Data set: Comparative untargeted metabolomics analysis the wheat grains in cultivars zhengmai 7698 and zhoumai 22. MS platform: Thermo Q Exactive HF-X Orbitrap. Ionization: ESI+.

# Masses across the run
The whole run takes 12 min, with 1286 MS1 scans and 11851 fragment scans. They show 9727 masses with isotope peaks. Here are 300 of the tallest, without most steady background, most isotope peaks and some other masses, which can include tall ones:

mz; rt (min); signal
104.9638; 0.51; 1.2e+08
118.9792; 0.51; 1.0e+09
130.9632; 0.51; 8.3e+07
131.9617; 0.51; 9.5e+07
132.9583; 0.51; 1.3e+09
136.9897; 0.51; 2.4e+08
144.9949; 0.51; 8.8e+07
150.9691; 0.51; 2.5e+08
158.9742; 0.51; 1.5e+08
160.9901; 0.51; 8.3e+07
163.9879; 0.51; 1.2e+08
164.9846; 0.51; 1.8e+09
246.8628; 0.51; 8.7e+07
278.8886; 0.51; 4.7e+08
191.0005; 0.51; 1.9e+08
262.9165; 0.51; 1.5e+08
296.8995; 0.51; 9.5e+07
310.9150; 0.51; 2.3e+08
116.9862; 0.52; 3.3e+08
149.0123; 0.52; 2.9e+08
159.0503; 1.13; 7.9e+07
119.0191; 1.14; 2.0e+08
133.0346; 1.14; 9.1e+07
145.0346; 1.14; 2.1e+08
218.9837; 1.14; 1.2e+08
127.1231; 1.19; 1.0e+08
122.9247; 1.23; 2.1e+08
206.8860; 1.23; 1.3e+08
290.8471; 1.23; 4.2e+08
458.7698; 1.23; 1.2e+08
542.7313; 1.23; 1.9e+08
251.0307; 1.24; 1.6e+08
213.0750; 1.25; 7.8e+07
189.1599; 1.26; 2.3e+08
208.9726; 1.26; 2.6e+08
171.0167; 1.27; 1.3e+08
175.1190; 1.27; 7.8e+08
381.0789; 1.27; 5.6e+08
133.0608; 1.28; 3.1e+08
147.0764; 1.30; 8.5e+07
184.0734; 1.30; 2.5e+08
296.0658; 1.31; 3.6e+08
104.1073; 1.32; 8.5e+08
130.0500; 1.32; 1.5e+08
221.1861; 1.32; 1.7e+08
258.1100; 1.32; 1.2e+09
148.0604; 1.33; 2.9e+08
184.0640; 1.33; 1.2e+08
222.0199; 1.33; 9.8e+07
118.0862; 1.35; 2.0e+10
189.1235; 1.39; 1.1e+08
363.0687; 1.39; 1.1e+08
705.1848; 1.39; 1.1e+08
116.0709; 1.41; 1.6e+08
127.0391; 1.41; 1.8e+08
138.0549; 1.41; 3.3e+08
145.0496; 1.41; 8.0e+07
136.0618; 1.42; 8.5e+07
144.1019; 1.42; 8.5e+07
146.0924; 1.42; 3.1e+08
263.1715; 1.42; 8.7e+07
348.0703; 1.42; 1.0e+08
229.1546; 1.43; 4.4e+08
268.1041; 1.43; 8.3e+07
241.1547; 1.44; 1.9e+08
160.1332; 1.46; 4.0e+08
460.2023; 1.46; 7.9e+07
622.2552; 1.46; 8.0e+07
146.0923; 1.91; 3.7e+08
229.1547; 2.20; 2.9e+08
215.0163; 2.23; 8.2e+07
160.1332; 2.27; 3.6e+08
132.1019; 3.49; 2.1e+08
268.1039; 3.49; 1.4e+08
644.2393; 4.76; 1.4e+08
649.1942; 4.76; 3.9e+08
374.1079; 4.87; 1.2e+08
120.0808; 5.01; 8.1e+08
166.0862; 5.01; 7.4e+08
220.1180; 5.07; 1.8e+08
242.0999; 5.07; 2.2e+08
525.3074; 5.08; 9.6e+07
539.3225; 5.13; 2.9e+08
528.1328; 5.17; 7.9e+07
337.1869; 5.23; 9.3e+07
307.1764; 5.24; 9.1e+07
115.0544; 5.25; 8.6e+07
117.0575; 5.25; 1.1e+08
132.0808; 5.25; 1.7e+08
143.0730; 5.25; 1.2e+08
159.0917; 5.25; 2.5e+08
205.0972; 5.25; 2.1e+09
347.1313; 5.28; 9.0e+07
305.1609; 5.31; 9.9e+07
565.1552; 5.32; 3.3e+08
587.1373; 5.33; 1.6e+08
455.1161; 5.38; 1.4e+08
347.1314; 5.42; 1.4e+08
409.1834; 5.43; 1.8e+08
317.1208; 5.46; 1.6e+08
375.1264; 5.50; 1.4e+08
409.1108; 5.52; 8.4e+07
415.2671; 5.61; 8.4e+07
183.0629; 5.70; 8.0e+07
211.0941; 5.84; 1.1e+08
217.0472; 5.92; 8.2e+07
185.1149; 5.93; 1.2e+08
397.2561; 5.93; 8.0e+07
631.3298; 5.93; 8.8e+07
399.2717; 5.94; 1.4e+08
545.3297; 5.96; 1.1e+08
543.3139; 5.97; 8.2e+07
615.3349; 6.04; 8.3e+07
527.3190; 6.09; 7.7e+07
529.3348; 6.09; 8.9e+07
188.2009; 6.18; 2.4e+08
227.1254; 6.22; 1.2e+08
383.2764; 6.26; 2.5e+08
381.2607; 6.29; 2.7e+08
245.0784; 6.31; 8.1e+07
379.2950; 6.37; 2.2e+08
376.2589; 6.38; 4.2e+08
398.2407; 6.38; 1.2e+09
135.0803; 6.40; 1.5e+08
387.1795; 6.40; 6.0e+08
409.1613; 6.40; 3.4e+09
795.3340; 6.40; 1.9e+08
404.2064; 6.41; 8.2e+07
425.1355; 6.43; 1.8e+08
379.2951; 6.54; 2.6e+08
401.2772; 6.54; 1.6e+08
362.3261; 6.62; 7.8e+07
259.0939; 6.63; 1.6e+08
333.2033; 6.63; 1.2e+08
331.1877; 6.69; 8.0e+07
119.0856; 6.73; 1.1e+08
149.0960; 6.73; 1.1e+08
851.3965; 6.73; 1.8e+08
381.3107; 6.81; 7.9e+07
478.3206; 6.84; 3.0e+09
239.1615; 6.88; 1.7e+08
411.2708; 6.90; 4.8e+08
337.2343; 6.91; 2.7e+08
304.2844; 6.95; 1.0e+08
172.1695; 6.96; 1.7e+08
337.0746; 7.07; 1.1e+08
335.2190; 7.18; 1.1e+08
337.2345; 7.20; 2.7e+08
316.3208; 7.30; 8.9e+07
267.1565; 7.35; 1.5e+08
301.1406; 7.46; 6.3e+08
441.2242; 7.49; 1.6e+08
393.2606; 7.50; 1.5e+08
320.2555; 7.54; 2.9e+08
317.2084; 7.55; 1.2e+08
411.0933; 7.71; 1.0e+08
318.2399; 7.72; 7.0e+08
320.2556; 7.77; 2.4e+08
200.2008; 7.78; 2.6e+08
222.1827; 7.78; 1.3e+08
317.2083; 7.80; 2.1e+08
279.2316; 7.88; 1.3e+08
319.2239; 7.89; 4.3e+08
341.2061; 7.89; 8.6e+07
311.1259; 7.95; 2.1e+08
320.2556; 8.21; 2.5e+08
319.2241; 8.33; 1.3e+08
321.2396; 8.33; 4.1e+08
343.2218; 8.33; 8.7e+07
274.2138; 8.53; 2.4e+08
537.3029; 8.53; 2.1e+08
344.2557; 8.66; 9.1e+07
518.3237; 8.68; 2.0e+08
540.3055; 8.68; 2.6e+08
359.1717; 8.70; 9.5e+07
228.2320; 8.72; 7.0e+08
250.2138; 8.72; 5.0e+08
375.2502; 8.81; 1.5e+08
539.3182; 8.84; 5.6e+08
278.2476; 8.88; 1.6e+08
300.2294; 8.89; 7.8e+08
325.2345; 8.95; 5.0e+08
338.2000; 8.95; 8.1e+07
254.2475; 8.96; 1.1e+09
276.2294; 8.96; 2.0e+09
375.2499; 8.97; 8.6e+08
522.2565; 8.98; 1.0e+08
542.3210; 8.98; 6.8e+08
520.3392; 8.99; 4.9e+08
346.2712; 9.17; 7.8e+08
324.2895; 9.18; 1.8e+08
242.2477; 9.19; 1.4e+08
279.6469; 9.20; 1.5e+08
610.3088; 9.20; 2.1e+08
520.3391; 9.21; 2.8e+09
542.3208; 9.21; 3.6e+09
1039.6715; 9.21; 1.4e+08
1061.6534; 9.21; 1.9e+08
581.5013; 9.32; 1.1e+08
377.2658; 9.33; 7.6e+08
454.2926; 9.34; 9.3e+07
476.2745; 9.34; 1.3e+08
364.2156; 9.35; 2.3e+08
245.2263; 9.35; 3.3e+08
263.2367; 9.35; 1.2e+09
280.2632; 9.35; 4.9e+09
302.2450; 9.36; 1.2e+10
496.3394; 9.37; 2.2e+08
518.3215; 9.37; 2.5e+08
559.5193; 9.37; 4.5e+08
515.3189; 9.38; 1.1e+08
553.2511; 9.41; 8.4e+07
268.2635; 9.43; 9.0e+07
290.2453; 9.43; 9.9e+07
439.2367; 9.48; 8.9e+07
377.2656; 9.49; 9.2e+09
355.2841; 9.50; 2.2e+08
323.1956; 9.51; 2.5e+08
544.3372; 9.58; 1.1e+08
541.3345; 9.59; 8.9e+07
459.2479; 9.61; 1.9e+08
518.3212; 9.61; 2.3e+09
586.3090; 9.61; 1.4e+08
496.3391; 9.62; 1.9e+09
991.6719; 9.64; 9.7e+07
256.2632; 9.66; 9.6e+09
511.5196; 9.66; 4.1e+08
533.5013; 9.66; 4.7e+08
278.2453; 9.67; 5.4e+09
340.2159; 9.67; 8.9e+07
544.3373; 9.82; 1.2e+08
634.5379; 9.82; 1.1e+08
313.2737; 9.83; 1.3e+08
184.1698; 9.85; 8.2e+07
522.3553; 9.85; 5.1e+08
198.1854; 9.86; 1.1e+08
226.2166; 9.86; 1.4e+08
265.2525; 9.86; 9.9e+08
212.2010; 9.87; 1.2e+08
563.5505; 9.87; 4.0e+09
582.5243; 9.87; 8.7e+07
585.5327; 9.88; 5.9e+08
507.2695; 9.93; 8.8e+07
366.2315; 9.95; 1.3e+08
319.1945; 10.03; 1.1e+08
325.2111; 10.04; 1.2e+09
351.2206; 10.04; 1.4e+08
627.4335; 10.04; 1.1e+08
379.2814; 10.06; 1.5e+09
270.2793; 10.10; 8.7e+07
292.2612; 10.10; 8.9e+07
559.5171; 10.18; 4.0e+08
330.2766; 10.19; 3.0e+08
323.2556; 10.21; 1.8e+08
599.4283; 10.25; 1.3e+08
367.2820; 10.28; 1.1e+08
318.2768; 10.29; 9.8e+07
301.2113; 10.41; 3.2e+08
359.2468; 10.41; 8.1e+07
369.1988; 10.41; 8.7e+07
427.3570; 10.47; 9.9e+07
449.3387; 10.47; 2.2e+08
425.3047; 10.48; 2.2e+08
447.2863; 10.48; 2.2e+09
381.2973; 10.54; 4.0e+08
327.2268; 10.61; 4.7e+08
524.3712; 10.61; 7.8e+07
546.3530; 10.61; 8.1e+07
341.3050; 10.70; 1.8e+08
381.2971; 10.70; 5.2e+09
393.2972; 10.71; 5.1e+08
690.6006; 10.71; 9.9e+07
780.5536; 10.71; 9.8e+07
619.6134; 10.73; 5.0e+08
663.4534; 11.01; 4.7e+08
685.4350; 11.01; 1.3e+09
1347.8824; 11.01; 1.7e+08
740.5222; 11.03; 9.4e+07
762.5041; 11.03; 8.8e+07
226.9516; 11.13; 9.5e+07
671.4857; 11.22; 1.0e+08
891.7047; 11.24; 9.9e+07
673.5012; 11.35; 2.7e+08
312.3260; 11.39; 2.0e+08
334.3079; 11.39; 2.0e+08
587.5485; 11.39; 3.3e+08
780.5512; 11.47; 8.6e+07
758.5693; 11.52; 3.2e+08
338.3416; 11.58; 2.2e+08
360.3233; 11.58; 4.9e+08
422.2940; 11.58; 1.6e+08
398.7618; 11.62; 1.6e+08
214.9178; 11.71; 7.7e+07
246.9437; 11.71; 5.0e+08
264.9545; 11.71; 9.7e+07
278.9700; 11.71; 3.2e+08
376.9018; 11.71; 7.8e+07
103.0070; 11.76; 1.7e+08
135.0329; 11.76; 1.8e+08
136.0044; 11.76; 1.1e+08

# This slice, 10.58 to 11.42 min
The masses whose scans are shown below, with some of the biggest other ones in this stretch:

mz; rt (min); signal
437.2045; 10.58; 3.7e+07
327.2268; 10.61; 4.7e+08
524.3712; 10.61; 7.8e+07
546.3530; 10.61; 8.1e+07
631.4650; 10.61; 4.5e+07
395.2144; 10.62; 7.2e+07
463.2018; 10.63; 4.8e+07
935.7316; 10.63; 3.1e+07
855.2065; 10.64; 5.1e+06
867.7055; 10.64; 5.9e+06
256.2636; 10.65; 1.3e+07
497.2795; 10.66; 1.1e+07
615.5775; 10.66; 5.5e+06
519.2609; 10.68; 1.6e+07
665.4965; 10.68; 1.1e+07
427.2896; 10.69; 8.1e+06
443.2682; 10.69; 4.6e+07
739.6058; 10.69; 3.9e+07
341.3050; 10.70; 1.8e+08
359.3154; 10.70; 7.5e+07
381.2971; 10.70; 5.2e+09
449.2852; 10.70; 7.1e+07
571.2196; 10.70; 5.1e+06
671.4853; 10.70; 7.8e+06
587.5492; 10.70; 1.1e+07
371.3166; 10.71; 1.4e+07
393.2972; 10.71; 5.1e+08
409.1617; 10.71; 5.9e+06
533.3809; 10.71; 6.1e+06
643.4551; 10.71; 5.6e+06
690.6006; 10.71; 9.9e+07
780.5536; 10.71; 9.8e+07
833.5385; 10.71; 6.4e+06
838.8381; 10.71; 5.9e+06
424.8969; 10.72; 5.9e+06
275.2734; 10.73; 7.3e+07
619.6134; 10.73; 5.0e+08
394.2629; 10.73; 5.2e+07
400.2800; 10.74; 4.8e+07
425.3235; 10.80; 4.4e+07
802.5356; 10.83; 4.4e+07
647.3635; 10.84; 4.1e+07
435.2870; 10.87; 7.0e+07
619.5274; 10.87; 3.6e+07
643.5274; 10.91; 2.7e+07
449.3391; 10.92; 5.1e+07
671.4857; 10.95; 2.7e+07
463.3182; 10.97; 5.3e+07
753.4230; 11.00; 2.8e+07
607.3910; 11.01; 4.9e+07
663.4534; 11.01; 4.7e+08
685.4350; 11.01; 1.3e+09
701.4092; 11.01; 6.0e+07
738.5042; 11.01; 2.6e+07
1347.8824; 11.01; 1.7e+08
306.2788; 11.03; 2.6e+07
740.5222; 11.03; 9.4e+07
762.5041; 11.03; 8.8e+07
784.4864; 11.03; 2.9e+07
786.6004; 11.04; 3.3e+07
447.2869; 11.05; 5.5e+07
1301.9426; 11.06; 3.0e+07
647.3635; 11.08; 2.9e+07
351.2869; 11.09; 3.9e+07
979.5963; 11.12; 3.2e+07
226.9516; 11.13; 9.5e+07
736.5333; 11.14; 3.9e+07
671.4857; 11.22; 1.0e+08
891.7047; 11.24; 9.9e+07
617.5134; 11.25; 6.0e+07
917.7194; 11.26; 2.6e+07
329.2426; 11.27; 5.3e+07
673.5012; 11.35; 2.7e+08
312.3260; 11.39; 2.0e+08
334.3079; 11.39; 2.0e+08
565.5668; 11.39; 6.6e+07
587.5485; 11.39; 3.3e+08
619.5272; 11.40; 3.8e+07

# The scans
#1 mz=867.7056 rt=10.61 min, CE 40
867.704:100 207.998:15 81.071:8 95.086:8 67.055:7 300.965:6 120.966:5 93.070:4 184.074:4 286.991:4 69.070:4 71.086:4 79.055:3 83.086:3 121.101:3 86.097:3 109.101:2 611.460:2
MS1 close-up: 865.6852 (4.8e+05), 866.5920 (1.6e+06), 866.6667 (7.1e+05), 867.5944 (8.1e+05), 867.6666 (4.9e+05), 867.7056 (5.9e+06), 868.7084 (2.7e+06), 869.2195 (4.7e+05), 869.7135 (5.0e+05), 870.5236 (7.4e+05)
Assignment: Small ions: 121.101 C9H13+, 109.101 C8H13+, 95.086 C7H11+, 93.070 C7H9+, 86.097 C5H12N+, 83.086 C6H11+, 81.071 C6H9+, 79.055 C6H7+, 71.086 C5H11+, 69.070 C5H9+, 67.055 C5H7+.

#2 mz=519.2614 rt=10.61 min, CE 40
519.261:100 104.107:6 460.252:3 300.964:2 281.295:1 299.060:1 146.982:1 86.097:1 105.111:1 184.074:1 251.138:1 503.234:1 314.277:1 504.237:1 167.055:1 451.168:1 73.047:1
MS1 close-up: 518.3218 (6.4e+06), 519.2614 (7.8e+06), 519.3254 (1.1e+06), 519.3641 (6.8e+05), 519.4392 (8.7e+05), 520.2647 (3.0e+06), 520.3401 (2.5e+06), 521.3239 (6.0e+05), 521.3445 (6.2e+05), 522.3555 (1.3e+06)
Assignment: Small ions: 104.107 C5H14NO+, 86.097 C5H12N+.

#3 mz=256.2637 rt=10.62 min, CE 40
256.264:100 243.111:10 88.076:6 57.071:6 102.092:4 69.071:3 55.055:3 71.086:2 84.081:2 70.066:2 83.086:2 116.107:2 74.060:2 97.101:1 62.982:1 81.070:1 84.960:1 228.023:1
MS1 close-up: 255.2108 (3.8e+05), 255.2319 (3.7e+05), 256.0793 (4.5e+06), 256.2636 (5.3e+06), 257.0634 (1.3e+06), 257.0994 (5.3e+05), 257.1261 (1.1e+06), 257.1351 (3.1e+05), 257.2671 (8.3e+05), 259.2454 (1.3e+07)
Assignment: [M+H]+ of C16H33NO; probably Palmitamide, CCCCCCCCCCCCCCCC(N)=O or a near isomer. Confidence 0.82. Class: Fatty Acyls.
Peak assignments: 55.055 = C4H7+; 57.071 = C4H9+; 69.071 = C5H9+; 70.066 = C4H8N+; 71.086 = C5H11+; 74.060 = C3H8NO+; 81.070 = C6H9+; 83.086 = C6H11+; 84.081 = C5H10N+; 88.076 = C4H10NO+; 97.101 = C7H13+; 102.092 = C5H12NO+; 116.107 = C6H14NO+; 256.264 = precursor

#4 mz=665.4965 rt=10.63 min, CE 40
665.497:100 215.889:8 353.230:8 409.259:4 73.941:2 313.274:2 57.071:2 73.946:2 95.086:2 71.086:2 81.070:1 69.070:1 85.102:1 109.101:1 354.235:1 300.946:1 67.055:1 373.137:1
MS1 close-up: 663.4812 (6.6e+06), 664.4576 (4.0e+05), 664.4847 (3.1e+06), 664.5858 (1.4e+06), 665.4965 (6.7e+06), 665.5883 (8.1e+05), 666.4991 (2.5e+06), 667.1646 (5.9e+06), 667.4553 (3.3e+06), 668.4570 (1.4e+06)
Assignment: Tentative composition C37H70NaO8+. The call may need more than this one scan. Confidence 0.59.
Peak assignments: 57.071 = C4H9+; 67.055 = C5H7+; 69.070 = C5H9+; 71.086 = C5H11+; 81.070 = C6H9+; 85.102 = C6H13+; 95.086 = C7H11+; 109.101 = C8H13+; 313.274 = C19H37O3+; 353.230 = C18H34NaO5+; 409.259 = C21H38NaO6+; 665.497 = precursor

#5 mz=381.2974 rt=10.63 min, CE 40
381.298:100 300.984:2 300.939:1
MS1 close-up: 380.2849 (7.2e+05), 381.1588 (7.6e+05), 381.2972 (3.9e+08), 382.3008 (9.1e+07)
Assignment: Composition C21H42NaO4+; not identified further. This ion alone may not settle the call.

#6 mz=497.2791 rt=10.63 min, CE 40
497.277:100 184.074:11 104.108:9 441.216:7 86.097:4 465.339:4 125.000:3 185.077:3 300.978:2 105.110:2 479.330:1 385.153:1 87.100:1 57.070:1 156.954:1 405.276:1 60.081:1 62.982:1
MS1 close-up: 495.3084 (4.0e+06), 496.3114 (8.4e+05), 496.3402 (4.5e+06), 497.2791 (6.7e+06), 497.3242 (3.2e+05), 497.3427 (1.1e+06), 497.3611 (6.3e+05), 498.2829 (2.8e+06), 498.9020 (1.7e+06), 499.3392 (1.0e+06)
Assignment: Mass differences fit C4H8 to 441.216. Small ions: 104.108 C5H14NO+, 86.097 C5H12N+, 60.081 C3H10N+, 57.070 C4H9+.

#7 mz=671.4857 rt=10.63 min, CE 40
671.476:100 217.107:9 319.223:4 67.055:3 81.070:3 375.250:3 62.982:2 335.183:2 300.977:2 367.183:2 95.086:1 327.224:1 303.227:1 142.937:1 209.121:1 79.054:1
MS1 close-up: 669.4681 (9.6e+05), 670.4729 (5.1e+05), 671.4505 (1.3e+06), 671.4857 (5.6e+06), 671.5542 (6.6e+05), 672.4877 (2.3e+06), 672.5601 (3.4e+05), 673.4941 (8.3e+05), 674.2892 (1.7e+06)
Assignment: Small ions: 95.086 C7H11+, 81.070 C6H9+, 79.054 C6H7+, 67.055 C5H7+.

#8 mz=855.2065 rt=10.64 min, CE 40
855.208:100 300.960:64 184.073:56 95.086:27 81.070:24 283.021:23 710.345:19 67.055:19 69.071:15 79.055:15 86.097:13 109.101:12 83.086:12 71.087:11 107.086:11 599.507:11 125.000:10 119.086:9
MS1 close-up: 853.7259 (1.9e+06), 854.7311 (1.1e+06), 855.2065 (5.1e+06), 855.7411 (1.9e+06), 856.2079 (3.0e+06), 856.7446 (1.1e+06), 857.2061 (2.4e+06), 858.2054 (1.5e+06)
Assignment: Small ions: 119.086 C9H11+, 109.101 C8H13+, 107.086 C8H11+, 95.086 C7H11+, 86.097 C5H12N+, 83.086 C6H11+, 81.070 C6H9+, 79.055 C6H7+, 69.071 C5H9+, 67.055 C5H7+.

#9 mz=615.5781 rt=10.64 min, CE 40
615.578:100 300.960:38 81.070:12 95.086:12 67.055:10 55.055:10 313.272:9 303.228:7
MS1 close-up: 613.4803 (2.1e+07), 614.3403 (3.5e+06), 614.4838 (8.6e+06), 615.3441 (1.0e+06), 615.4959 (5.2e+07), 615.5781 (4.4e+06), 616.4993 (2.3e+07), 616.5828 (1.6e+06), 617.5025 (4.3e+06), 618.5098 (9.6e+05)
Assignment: Tentative composition C38H76N2NaO2+. This ion alone may not settle the call. The spectrum may be mixed.

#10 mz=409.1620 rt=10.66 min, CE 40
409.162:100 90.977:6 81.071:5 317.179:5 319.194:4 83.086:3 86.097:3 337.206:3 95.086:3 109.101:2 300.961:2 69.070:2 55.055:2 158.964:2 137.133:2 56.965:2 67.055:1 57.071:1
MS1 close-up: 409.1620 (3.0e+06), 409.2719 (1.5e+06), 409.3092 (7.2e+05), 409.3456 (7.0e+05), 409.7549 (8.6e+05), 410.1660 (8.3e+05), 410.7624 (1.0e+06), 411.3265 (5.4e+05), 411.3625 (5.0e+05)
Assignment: Small ions: 137.133 C10H17+, 109.101 C8H13+, 95.086 C7H11+, 86.097 C5H12N+, 83.086 C6H11+, 81.071 C6H9+, 69.070 C5H9+, 67.055 C5H7+, 57.071 C4H9+, 55.055 C4H7+. The spectrum may be mixed.

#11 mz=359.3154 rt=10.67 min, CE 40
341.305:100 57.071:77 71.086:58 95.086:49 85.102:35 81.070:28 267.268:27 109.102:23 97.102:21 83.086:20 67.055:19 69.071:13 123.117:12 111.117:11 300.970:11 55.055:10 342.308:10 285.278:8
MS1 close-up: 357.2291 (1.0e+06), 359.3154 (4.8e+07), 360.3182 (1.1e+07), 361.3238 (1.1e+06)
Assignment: Appears at about the same time as scan 5, and the two masses fit one molecule, C21H42O4, as [M+Na]+ there and [M+H]+ here. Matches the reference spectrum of MG 18:0: C21H42O4, ion [M+H]+. (monoacylglycerol).
Peak assignments: 55.055 = C4H7+; 57.071 = C4H9+; 67.055 = C5H7+; 69.071 = C5H9+; 71.086 = C5H11+; 81.070 = C6H9+; 83.086 = C6H11+; 85.102 = C6H13+; 95.086 = C7H11+; 97.102 = C7H13+; 109.102 = C8H13+; 111.117 = C8H15+; 123.117 = C9H15+; 267.268 = C18H35O+ loss of C3H8O3; 341.305 = C21H41O3+ loss of H2O

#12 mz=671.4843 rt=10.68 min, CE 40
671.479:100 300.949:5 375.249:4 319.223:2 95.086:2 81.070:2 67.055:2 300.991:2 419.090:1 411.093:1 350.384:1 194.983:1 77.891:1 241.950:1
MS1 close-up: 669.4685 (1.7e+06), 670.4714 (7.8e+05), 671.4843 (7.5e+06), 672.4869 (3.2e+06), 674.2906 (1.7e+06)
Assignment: Small ions: 95.086 C7H11+, 81.070 C6H9+, 67.055 C5H7+.

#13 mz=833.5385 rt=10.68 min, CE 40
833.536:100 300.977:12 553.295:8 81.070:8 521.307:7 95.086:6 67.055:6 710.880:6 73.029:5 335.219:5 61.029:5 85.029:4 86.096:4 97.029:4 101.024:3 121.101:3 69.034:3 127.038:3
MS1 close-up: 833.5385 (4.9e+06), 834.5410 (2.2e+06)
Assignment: Small ions: 121.101 C9H13+, 101.024 C4H5O3+, 97.029 C5H5O2+, 95.086 C7H11+, 86.096 C5H12N+, 85.029 C4H5O2+, 81.070 C6H9+, 73.029 C3H5O2+, 69.034 C4H5O+, 67.055 C5H7+, 61.029 C2H5O2+.

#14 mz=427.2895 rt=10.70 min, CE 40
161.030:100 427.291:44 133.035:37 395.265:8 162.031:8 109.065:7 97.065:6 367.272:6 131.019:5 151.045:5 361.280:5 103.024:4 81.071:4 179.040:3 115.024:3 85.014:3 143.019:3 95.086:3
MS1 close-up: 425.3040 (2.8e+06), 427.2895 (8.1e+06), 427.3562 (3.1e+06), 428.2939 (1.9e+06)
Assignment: Small ions: 109.065 C7H9O+, 97.065 C6H9O+.

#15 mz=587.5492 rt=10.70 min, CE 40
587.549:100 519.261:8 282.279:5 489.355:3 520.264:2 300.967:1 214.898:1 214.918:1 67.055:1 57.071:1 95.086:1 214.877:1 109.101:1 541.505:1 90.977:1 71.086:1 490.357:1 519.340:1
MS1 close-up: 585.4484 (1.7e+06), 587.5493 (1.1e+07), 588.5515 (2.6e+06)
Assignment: Tentative composition C36H72N2NaO2+. This ion alone may not settle the call.

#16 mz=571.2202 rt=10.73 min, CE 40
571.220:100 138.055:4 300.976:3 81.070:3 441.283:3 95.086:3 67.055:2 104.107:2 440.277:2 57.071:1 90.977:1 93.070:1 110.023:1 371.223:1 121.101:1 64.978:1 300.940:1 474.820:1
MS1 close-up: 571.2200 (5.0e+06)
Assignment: Small ions: 121.101 C9H13+, 104.107 C5H14NO+, 95.086 C7H11+, 93.070 C7H9+, 81.070 C6H9+, 67.055 C5H7+, 57.071 C4H9+.

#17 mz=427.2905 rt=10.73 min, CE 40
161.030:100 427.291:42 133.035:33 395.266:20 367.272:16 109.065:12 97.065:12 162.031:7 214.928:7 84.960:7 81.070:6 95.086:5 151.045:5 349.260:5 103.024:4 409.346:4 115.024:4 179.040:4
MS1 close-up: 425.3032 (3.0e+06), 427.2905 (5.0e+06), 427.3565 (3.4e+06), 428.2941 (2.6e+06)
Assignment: Mass differences fit CH4O to 395.266, C2H4O2 to 367.272. Small ions: 109.065 C7H9O+, 97.065 C6H9O+, 95.086 C7H11+, 81.070 C6H9+.

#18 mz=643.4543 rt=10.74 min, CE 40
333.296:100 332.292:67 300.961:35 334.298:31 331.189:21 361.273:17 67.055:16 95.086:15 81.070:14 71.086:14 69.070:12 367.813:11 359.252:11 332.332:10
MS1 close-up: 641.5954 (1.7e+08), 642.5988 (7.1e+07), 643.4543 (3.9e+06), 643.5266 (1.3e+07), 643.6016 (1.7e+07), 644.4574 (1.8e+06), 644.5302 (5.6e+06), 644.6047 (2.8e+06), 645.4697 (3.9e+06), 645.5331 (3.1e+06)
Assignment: Tentative composition C37H64NaO7+. This ion alone may not settle the call. The spectrum may be mixed.

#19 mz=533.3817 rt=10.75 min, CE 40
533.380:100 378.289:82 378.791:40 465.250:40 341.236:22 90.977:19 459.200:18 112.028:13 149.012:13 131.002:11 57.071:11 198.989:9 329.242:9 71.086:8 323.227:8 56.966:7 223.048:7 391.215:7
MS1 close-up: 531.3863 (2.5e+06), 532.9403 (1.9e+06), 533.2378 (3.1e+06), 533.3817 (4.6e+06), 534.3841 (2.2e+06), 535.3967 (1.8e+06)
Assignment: Small ions: 71.086 C5H11+, 57.071 C4H9+. The spectrum may be mixed.

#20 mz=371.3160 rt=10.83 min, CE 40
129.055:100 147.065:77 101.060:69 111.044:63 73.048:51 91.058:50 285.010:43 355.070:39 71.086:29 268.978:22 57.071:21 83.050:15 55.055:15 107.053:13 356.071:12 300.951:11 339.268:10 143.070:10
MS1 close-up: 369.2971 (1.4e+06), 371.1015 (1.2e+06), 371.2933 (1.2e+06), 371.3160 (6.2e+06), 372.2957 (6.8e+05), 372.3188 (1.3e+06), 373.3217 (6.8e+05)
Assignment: Tentatively Di(2-ethylhexyl) adipate, CCCCC(CC)COC(=O)CCCCC(=O)OCC(CC)CCCC (C22H42O4, [M+H]+). Confidence 0.61.
Peak assignments: 55.055 = C4H7+; 57.071 = C4H9+; 71.086 = C5H11+; 83.050 = C5H7O+; 101.060 = C5H9O2+; 111.044 = C6H7O2+; 129.055 = C6H9O3+; 143.070 = C7H11O3+; 147.065 = C6H11O4+
Structure candidates for C22H42O4 [M+H]+, most likely first: Di(2-ethylhexyl) adipate, CCCCC(CC)COC(=O)CCCCC(=O)OCC(CC)CCCC: 61%; Dioctyl adipate, CCCCCCCCOC(=O)CCCCC(=O)OCCCCCCCC: 9%; other: 30%

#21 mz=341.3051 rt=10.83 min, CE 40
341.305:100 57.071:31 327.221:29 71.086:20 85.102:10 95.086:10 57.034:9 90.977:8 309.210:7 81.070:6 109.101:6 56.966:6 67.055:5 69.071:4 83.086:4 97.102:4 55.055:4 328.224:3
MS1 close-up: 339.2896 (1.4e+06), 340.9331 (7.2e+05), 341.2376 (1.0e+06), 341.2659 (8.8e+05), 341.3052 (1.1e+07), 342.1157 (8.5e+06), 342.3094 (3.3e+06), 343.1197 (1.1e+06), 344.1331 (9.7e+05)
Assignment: Elutes with scan 11, and the two masses fit one molecule, C21H42O4, as [M+H]+ there and [M+H-H2O]+ here. Probably MG 18:0, C21H42O4, as [M+H-H2O]+. Confidence 0.78.
Peak assignments: 55.055 = C4H7+; 57.034 = C3H5O+; 57.071 = C4H9+; 67.055 = C5H7+; 69.071 = C5H9+; 71.086 = C5H11+; 81.070 = C6H9+; 83.086 = C6H11+; 85.102 = C6H13+; 95.086 = C7H11+; 97.102 = C7H13+; 109.101 = C8H13+; 341.305 = precursor

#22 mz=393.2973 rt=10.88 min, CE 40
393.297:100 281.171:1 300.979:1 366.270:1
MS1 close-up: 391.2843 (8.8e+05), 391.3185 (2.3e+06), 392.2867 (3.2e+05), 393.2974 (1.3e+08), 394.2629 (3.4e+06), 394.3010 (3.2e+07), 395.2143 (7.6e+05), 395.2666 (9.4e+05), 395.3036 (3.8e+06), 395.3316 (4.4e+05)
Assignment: Appears at about the same time as scan 20, and the two masses fit one molecule, C22H42O4, as [M+H]+ there and [M+Na]+ here. The ion is then C22H42NaO4+.

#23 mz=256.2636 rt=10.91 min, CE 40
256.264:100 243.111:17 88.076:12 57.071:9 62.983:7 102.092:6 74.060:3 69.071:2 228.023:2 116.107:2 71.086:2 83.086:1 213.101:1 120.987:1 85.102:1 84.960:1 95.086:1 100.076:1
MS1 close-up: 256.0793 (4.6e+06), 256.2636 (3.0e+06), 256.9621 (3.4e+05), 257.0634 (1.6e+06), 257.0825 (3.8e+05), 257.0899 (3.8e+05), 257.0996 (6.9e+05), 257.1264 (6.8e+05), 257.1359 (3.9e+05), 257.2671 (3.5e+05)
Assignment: Composition C16H34NO+; not identified further. Confidence 0.99. The spectrum may be mixed.
Peak assignments: 57.071 = C4H9+; 69.071 = C5H9+; 71.086 = C5H11+; 74.060 = C3H8NO+; 83.086 = C6H11+; 85.102 = C6H13+; 88.076 = C4H10NO+; 95.086 = C7H11+; 100.076 = C5H10NO+; 102.092 = C5H12NO+; 116.107 = C6H14NO+; 256.264 = precursor

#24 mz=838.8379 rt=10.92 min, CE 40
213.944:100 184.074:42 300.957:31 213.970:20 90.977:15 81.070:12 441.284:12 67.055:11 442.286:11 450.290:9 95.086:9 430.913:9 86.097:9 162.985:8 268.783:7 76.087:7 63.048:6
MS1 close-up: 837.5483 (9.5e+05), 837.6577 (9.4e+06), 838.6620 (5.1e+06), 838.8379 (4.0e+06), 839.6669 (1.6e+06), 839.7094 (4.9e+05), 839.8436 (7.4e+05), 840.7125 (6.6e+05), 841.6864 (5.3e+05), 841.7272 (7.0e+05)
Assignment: Small ions: 95.086 C7H11+, 86.097 C5H12N+, 81.070 C6H9+, 76.087 C2H10N3+, 67.055 C5H7+. The spectrum may be mixed.

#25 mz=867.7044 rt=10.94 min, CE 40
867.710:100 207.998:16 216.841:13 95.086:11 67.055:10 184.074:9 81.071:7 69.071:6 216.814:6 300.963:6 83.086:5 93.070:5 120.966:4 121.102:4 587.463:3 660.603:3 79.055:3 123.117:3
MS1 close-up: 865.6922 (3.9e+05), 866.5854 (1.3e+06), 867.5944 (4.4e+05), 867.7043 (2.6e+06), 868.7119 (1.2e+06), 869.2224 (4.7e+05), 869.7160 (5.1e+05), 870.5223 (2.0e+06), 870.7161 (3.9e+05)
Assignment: Small ions: 123.117 C9H15+, 121.102 C9H13+, 95.086 C7H11+, 93.070 C7H9+, 83.086 C6H11+, 81.071 C6H9+, 79.055 C6H7+, 69.071 C5H9+, 67.055 C5H7+.

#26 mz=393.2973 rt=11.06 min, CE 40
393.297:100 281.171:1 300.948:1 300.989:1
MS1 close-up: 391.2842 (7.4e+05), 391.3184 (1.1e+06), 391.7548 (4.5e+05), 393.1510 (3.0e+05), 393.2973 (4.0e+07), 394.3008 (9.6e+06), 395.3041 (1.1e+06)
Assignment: This mass peaks at the same time as that of scan 20, and the two masses fit one molecule, C22H42O4, as [M+H]+ there and [M+Na]+ here. That would make the ion C22H42NaO4+.

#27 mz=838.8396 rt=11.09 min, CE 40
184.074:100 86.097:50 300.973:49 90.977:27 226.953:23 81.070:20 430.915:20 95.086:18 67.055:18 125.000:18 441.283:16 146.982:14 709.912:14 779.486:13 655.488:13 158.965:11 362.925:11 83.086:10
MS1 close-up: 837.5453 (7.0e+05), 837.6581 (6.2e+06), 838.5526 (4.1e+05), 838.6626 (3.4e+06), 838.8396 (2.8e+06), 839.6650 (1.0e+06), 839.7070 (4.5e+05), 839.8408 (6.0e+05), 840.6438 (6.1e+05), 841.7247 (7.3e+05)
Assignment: Small ions: 95.086 C7H11+, 86.097 C5H12N+, 83.086 C6H11+, 81.070 C6H9+, 67.055 C5H7+. The spectrum may be mixed.

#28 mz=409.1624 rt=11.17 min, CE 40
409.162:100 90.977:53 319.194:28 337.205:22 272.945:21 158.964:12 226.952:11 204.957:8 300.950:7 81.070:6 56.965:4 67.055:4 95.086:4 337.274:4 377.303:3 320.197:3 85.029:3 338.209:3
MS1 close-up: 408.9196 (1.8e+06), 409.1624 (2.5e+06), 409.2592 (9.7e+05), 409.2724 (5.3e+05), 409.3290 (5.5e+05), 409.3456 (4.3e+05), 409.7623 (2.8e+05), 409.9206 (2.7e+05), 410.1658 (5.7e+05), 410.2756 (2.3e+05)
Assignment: Small ions: 95.086 C7H11+, 85.029 C4H5O2+, 81.070 C6H9+, 67.055 C5H7+. The spectrum may be mixed.

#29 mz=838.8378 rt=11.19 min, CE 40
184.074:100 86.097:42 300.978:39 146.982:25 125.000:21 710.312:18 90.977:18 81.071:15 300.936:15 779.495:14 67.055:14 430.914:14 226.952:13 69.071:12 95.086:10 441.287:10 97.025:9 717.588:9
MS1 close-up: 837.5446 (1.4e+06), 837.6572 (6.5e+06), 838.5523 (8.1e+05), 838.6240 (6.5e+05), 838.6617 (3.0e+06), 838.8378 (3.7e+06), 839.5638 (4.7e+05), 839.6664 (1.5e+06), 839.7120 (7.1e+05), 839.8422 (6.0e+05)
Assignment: Small ions: 95.086 C7H11+, 86.097 C5H12N+, 81.071 C6H9+, 69.071 C5H9+, 67.055 C5H7+. The spectrum may be mixed.

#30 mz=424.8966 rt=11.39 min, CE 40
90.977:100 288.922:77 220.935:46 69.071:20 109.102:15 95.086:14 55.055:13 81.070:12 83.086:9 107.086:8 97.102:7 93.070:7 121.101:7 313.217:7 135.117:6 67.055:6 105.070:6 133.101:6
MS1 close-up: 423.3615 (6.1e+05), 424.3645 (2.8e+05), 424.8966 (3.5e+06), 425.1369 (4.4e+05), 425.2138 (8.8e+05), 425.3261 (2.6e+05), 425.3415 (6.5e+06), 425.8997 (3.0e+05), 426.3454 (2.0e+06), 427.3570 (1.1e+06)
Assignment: Small ions: 135.117 C10H15+, 133.101 C10H13+, 121.101 C9H13+, 109.102 C8H13+, 107.086 C8H11+, 105.070 C8H9+, 97.102 C7H13+, 95.086 C7H11+, 93.070 C7H9+, 83.086 C6H11+, 81.070 C6H9+, 69.071 C5H9+, 67.055 C5H7+, 55.055 C4H7+. The spectrum may be mixed.

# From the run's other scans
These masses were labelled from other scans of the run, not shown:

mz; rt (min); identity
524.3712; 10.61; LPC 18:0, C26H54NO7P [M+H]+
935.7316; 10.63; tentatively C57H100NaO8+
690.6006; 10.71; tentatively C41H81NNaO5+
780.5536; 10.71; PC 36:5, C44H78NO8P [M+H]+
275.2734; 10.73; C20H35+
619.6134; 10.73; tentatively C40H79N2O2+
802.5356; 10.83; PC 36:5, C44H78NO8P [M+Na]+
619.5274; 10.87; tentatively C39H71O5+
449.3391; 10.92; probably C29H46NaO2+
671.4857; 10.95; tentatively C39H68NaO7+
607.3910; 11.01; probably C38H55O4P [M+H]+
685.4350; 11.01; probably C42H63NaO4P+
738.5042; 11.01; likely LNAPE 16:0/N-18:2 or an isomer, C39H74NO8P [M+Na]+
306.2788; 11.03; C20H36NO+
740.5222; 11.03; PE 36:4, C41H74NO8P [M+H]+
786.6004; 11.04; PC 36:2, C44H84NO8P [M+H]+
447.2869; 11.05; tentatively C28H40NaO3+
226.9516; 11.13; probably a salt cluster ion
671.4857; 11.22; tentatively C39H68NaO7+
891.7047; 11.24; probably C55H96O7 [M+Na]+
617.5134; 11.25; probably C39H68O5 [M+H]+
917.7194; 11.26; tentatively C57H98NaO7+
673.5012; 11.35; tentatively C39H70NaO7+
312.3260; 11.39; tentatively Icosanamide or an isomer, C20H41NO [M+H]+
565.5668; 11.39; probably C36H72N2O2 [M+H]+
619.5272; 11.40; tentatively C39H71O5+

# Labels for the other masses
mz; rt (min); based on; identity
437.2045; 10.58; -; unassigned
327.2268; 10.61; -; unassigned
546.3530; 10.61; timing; probably [M+Na]+ of the molecule that gives 524.3712 (LPC 18:0)
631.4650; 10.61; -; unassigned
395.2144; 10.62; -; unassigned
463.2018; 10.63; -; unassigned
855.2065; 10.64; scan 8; unassigned
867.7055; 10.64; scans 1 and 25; unassigned
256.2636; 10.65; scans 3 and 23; likely Palmitamide or an isomer, C16H33NO [M+H]+, usually a lab contaminant
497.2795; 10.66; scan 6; unassigned
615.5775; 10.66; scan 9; tentatively C38H76N2NaO2+ (the spectrum may be mixed)
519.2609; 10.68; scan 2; unassigned
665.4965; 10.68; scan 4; tentatively C37H70NaO8+
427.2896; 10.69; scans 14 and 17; unassigned
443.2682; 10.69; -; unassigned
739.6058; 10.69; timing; probably [2M+Na]+ of the molecule that gives 359.3154 (putatively MG 18:0)
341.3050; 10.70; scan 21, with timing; probably [M+H-H2O]+ of the molecule that gives 359.3154 (putatively MG 18:0)
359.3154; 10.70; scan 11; putatively MG 18:0, C21H42O4 [M+H]+
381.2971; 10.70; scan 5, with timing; probably [M+Na]+ of the molecule that gives 359.3154 (putatively MG 18:0)
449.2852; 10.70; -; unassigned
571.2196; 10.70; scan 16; unassigned
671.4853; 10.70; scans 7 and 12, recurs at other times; unassigned (perhaps background, or a peak's tail)
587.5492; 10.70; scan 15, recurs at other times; tentatively C36H72N2NaO2+ (perhaps background, or a peak's tail)
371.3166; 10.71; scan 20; tentatively Di(2-ethylhexyl) adipate, C22H42O4 [M+H]+, usually a lab contaminant
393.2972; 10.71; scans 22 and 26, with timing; probably [M+Na]+ of the molecule that gives 371.3166 (tentatively Di(2-ethylhexyl) adipate), usually a lab contaminant
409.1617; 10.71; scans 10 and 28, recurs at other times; unassigned (perhaps background, or a peak's tail)
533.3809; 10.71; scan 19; unassigned
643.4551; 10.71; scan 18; tentatively C37H64NaO7+ (the spectrum may be mixed)
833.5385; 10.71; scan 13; unassigned
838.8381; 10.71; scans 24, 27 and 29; unassigned
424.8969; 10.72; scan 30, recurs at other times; unassigned (perhaps background, or a peak's tail)
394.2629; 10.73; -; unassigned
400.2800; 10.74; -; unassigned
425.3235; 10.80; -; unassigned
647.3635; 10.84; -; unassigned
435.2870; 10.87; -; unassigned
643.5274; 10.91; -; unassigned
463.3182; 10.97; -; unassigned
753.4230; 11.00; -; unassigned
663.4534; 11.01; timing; probably [M+H]+ of the molecule that gives 685.4350 (C42H63O4P)
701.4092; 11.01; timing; probably [M+K]+ of the molecule that gives 685.4350 (C42H63O4P)
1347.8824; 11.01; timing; probably [2M+Na]+ of the molecule that gives 685.4350 (C42H63O4P)
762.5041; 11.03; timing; probably [M+Na]+ of the molecule that gives 740.5222 (PE 36:4)
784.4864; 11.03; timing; probably [M+2Na-H]+ of the molecule that gives 740.5222 (PE 36:4)
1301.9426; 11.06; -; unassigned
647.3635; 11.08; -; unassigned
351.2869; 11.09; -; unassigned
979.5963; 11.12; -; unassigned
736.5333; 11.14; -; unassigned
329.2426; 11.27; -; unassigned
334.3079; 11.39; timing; probably [M+Na]+ of the molecule that gives 312.3260 (tentatively Icosanamide or an isomer)
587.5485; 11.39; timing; probably [M+Na]+ of the molecule that gives 565.5668 (C36H72N2O2)

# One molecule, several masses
- At 10.61 min, 2 masses probably come from one molecule, LPC 18:0 (C26H54NO7P): 524.3712 [M+H]+ and 546.3530 [M+Na]+.
- At 10.70 min, 4 masses probably come from one molecule, putatively MG 18:0 (C21H42O4): 359.3154 [M+H]+, 381.2971 [M+Na]+, 341.3050 [M+H-H2O]+ and 739.6058 [2M+Na]+.
- At 10.71 min, 2 masses probably come from one molecule, tentatively Di(2-ethylhexyl) adipate (C22H42O4), usually a lab contaminant: 371.3166 [M+H]+ and 393.2972 [M+Na]+.
- At 11.01 min, 4 masses probably come from one molecule, C42H63O4P: 685.4350 [M+Na]+, 663.4534 [M+H]+, 701.4092 [M+K]+ and 1347.8824 [2M+Na]+.
- At 11.03 min, 3 masses probably come from one molecule, PE 36:4 (C41H74NO8P): 740.5222 [M+H]+, 762.5041 [M+Na]+ and 784.4864 [M+2Na-H]+.
- At 11.39 min, 2 masses probably come from one molecule, tentatively Icosanamide or an isomer (C20H41NO): 312.3260 [M+H]+ and 334.3079 [M+Na]+.
- At 11.39 min, 2 masses probably come from one molecule, C36H72N2O2: 565.5668 [M+H]+ and 587.5485 [M+Na]+.